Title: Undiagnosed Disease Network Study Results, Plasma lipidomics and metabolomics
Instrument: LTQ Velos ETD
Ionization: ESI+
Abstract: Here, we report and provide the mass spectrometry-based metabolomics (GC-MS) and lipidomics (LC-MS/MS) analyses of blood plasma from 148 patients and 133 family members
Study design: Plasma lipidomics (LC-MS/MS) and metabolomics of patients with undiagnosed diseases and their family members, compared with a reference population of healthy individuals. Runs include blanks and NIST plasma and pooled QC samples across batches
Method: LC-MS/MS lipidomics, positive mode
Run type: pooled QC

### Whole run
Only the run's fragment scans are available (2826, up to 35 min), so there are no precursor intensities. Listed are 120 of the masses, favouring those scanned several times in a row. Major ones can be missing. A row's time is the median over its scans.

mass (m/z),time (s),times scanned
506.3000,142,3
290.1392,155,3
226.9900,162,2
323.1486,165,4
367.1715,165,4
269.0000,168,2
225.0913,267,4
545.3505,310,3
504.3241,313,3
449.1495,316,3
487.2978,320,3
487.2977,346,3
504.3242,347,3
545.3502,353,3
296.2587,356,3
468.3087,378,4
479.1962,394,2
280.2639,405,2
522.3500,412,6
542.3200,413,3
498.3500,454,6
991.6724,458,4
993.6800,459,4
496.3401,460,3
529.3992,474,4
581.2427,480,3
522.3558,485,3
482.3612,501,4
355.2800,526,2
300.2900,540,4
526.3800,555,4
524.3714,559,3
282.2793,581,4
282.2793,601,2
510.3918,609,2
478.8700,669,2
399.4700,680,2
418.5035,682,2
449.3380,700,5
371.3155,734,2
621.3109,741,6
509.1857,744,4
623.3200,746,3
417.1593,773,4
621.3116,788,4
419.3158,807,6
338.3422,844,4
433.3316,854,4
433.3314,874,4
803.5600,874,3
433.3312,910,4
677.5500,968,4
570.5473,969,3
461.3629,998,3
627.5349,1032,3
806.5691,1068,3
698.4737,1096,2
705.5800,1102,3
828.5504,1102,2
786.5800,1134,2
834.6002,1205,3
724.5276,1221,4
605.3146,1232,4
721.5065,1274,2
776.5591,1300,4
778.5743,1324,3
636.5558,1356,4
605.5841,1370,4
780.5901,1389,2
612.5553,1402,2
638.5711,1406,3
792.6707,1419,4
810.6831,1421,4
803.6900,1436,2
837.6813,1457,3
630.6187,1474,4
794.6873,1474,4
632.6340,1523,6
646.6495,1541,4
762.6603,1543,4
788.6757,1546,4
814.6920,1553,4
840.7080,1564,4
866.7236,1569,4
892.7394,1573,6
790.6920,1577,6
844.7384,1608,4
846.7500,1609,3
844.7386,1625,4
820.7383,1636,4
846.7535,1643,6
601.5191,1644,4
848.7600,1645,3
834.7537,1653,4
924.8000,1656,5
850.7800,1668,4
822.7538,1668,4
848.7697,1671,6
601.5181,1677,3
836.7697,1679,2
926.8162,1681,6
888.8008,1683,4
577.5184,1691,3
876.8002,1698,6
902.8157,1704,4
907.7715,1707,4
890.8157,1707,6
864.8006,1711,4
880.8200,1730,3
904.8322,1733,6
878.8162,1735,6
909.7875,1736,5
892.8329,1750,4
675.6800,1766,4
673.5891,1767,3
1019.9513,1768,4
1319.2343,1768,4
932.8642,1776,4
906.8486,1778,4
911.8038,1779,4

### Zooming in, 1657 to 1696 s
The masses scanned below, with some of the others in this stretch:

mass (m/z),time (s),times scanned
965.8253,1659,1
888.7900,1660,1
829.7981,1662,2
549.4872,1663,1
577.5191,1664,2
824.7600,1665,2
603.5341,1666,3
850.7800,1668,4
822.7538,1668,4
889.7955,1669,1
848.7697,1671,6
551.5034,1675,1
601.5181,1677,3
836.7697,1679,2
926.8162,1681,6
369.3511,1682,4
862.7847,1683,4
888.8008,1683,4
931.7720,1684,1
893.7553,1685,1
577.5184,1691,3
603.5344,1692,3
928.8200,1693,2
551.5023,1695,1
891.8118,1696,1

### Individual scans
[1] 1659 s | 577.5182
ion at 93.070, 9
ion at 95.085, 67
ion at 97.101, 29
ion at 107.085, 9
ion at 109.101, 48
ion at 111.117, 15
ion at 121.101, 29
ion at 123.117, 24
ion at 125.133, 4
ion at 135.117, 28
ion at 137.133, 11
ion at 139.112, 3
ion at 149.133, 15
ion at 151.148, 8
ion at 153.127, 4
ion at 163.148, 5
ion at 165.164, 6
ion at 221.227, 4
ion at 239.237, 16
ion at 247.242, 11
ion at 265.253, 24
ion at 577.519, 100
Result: The ion is C37H69O4+. Confidence 1.00. Class: Glycerolipids.
Fragment ions:
  m/z 577.519 C37H69O4+ (precursor)
  m/z 265.253 C18H33O+
  m/z 247.242 C18H31+
  m/z 239.237 C16H31O+
  m/z 221.227 C16H29+
  m/z 165.164 C12H21+
  m/z 163.148 C12H19+
  m/z 153.127 C10H17O+
  m/z 151.148 C11H19+
  m/z 149.133 C11H17+
  m/z 137.133 C10H17+
  m/z 135.117 C10H15+
  m/z 125.133 C9H17+
  m/z 123.117 C9H15+
  m/z 121.101 C9H13+
  m/z 111.117 C8H15+
  m/z 109.101 C8H13+
  m/z 107.085 C8H11+
  m/z 97.101 C7H13+
  m/z 95.085 C7H11+
  m/z 93.070 C7H9+

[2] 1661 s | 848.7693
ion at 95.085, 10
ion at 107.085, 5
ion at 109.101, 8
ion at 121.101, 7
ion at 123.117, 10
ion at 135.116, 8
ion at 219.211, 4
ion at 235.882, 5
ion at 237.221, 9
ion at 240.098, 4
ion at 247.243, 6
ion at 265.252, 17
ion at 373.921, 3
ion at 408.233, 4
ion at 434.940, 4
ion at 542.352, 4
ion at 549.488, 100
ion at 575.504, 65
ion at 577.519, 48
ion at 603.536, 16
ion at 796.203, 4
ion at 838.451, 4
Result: Lipid: TG 50:2 (C53H98O6, [M+NH4]+). Sum composition; the individual chains are not resolved.
Fragment ions:
  m/z 603.536 C39H71O4+
  m/z 577.519 C37H69O4+
  m/z 575.504 C37H67O4+
  m/z 549.488 C35H65O4+
  m/z 265.252 C18H33O+
  m/z 247.243 C18H31+
  m/z 237.221 C16H29O+
  m/z 219.211 C16H27+
  m/z 135.116 C10H15+
  m/z 123.117 C9H15+
  m/z 121.101 C9H13+
  m/z 109.101 C8H13+
  m/z 107.085 C8H11+
  m/z 95.085 C7H11+

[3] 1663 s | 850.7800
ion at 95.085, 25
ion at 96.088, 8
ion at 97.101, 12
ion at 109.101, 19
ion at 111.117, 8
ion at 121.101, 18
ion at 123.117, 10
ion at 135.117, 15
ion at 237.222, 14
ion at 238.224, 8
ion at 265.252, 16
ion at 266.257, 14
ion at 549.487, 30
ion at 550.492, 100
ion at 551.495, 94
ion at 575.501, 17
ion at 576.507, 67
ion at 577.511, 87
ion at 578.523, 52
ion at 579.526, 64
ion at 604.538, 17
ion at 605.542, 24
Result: Best ion formula, uncertain: C53H102NO6+. What was isolated is the M+2 isotope of that ion.

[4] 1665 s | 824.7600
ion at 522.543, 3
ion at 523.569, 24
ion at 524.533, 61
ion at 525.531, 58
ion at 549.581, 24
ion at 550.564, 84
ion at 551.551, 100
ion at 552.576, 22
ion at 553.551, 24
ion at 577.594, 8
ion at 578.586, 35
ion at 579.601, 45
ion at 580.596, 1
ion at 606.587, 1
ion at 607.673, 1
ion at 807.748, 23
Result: Best ion formula, uncertain: C51H100NO6+. What was isolated is the M+2 isotope of that ion.

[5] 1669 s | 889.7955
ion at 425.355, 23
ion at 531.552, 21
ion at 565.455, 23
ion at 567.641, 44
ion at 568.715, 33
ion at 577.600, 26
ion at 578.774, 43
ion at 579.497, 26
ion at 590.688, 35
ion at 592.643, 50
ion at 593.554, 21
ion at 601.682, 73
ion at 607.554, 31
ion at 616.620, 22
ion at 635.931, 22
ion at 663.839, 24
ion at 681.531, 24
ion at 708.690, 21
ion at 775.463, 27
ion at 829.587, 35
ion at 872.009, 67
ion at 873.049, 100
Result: Best ion formula, uncertain: C55H105N2O6+. This ion alone may not settle the call.

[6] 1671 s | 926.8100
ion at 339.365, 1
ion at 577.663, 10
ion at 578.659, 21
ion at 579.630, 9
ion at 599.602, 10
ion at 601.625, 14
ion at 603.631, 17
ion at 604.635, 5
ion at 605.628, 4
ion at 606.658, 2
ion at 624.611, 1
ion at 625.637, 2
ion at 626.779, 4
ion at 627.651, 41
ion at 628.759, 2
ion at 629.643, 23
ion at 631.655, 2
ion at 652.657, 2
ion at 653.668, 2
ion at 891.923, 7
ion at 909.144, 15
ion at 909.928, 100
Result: The ion is C59H106NO6+. What was isolated is the M+2 isotope of that ion.

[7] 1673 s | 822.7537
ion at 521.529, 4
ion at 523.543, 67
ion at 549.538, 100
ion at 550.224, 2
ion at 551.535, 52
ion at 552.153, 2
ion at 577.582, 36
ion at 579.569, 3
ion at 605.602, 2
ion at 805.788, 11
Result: Best ion formula, uncertain: C51H100NO6+.

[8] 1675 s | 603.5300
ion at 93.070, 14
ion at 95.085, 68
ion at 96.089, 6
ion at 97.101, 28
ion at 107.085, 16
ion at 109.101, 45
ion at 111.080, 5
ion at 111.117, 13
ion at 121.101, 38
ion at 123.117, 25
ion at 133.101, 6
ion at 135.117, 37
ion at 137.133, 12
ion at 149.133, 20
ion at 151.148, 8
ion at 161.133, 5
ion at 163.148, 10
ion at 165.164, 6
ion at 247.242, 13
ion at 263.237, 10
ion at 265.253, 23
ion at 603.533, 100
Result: Fragments with one fitting formula: 165.164 C12H21+, 163.148 C12H19+, 161.133 C12H17+, 151.148 C11H19+, 149.133 C11H17+, 137.133 C10H17+, 135.117 C10H15+, 133.101 C10H13+, 123.117 C9H15+, 121.101 C9H13+, 111.117 C8H15+, 111.080 C7H11O+, 109.101 C8H13+, 107.085 C8H11+, 97.101 C7H13+, 95.085 C7H11+, 93.070 C7H9+.

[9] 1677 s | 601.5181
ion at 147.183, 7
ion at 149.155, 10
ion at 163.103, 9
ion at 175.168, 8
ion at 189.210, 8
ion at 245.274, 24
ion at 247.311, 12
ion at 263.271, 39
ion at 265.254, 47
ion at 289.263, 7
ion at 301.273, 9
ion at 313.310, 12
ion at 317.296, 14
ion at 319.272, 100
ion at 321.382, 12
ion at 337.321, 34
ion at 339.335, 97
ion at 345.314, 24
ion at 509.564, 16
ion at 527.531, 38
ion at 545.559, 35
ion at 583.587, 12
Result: Best ion formula, uncertain: C39H69O4+. This scan alone may not settle the call.

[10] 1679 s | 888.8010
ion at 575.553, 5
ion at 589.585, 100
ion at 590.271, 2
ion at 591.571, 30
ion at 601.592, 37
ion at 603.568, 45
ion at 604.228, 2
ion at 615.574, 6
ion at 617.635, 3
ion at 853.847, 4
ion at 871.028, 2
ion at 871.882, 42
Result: The ion is C56H106NO6+. Some main peaks are unassigned, so the spectrum may be mixed.

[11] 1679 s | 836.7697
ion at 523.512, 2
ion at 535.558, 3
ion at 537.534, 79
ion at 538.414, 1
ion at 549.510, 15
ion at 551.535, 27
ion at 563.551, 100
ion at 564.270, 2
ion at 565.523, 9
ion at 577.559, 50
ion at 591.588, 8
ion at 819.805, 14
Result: The ion is C52H102NO6+. This scan alone may not settle the call.

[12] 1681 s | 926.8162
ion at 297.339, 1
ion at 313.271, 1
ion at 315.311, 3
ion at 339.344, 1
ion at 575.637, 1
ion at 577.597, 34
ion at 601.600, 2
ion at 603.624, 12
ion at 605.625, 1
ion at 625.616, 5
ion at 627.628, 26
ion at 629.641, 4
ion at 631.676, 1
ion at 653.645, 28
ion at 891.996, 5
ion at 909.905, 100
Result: The ion is C59H108NO6+. This scan alone may not settle the call.

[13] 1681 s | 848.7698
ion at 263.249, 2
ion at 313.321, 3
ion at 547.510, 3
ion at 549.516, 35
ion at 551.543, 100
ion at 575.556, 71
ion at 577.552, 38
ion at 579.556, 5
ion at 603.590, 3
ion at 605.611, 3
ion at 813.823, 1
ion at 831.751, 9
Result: The ion is C53H102NO6+. This scan alone may not settle the call.

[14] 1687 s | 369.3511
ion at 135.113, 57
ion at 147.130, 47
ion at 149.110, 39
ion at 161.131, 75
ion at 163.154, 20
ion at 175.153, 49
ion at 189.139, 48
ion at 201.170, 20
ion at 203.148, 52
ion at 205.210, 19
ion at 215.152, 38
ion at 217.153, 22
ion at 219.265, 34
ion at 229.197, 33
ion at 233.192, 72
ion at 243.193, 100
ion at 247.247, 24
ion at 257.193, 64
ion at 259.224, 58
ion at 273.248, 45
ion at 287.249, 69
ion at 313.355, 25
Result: Best ion formula, uncertain: C27H45+. This scan alone may not settle the call. Some main peaks are unassigned, so the spectrum may be mixed.

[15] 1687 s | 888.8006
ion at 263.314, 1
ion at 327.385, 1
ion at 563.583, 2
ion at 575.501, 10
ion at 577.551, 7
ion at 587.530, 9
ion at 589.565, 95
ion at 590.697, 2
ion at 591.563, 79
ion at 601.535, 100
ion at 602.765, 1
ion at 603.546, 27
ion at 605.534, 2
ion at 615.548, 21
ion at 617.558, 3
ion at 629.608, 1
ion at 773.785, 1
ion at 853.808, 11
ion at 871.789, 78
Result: Best ion formula, uncertain: C56H106NO6+.

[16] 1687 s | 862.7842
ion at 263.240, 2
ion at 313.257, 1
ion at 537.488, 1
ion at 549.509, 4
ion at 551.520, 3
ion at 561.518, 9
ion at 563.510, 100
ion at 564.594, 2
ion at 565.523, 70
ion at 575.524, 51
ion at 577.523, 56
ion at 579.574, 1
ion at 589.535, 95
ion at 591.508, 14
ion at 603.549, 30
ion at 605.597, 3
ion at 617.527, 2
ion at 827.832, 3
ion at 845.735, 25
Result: The ion is C54H104NO6+. This scan alone may not settle the call.

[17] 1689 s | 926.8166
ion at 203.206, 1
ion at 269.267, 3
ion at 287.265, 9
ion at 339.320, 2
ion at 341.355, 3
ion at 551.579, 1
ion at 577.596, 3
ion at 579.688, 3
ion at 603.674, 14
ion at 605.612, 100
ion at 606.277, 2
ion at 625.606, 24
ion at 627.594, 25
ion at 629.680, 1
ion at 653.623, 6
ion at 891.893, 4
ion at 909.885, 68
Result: Best ion formula, uncertain: C59H108NO6+. This scan alone may not settle the call. Confidence 0.78.
Fragment ions:
  m/z 653.623 C45H81O2+
  m/z 627.594 C39H79O5+

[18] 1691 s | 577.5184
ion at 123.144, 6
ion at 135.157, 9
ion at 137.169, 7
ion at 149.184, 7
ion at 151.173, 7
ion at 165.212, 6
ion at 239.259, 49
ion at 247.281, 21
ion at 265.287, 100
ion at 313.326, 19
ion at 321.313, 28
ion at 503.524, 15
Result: The ion is C37H69O4+. This scan alone may not settle the call.

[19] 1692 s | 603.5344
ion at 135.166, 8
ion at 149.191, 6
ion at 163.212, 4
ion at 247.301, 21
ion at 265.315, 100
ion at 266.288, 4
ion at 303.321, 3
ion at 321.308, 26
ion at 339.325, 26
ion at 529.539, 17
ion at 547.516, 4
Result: Best ion formula, uncertain: C39H71O4+.

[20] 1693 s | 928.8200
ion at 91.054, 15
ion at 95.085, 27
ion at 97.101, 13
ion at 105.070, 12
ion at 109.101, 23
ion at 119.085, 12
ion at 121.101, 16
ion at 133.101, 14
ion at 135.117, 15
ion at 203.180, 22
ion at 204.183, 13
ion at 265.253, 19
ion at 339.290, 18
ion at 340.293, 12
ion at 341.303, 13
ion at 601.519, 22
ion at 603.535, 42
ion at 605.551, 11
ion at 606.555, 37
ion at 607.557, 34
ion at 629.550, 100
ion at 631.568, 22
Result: Best ion formula, uncertain: C59H108NO6+.

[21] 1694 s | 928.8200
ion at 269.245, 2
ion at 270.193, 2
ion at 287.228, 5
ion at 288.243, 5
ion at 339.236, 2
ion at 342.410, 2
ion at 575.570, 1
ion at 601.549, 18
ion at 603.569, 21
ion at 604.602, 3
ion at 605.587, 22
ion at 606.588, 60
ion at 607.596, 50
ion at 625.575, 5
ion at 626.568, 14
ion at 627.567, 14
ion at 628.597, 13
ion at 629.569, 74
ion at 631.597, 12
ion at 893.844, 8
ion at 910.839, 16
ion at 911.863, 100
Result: Best ion formula, uncertain: C59H108NO6+. What was isolated is the M+2 isotope of that ion.

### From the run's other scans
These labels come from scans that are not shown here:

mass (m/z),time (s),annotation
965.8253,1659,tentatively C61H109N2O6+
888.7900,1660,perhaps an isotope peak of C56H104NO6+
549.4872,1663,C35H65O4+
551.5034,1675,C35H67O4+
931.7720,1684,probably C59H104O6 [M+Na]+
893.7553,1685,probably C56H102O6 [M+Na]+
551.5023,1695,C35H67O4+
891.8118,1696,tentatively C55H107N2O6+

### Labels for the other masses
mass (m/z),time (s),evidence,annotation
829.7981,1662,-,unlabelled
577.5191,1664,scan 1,C37H69O4+
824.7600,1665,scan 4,perhaps an isotope peak of C51H100NO6+
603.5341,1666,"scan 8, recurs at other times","unlabelled (perhaps background, or a peak's tail)"
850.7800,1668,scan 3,perhaps an isotope peak of C53H102NO6+
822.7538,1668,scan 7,tentatively C51H100NO6+
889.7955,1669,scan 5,tentatively C55H105N2O6+
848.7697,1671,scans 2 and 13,"TG 50:2, C53H98O6 [M+NH4]+"
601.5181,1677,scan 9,tentatively C39H69O4+
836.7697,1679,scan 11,probably C52H102NO6+
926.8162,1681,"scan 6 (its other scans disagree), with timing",probably [M+NH4]+ of the molecule that gives 931.7720 (C59H104O6)
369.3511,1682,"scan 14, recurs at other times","tentatively C27H45+ (the spectrum may be mixed) (perhaps background, or a peak's tail)"
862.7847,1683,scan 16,probably C54H104NO6+
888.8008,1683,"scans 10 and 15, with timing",probably [M+NH4]+ of the molecule that gives 893.7553 (C56H102O6)
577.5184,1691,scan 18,probably C37H69O4+
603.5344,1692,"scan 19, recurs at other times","tentatively C39H71O4+ (perhaps background, or a peak's tail)"
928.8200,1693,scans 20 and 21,perhaps an isotope peak of C59H108NO6+

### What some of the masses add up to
- At 1684 s, 2 masses probably come from one molecule, C59H104O6: 931.7720 [M+Na]+ and 926.8162 [M+NH4]+.
- At 1685 s, 2 masses probably come from one molecule, C56H102O6: 893.7553 [M+Na]+ and 888.8008 [M+NH4]+.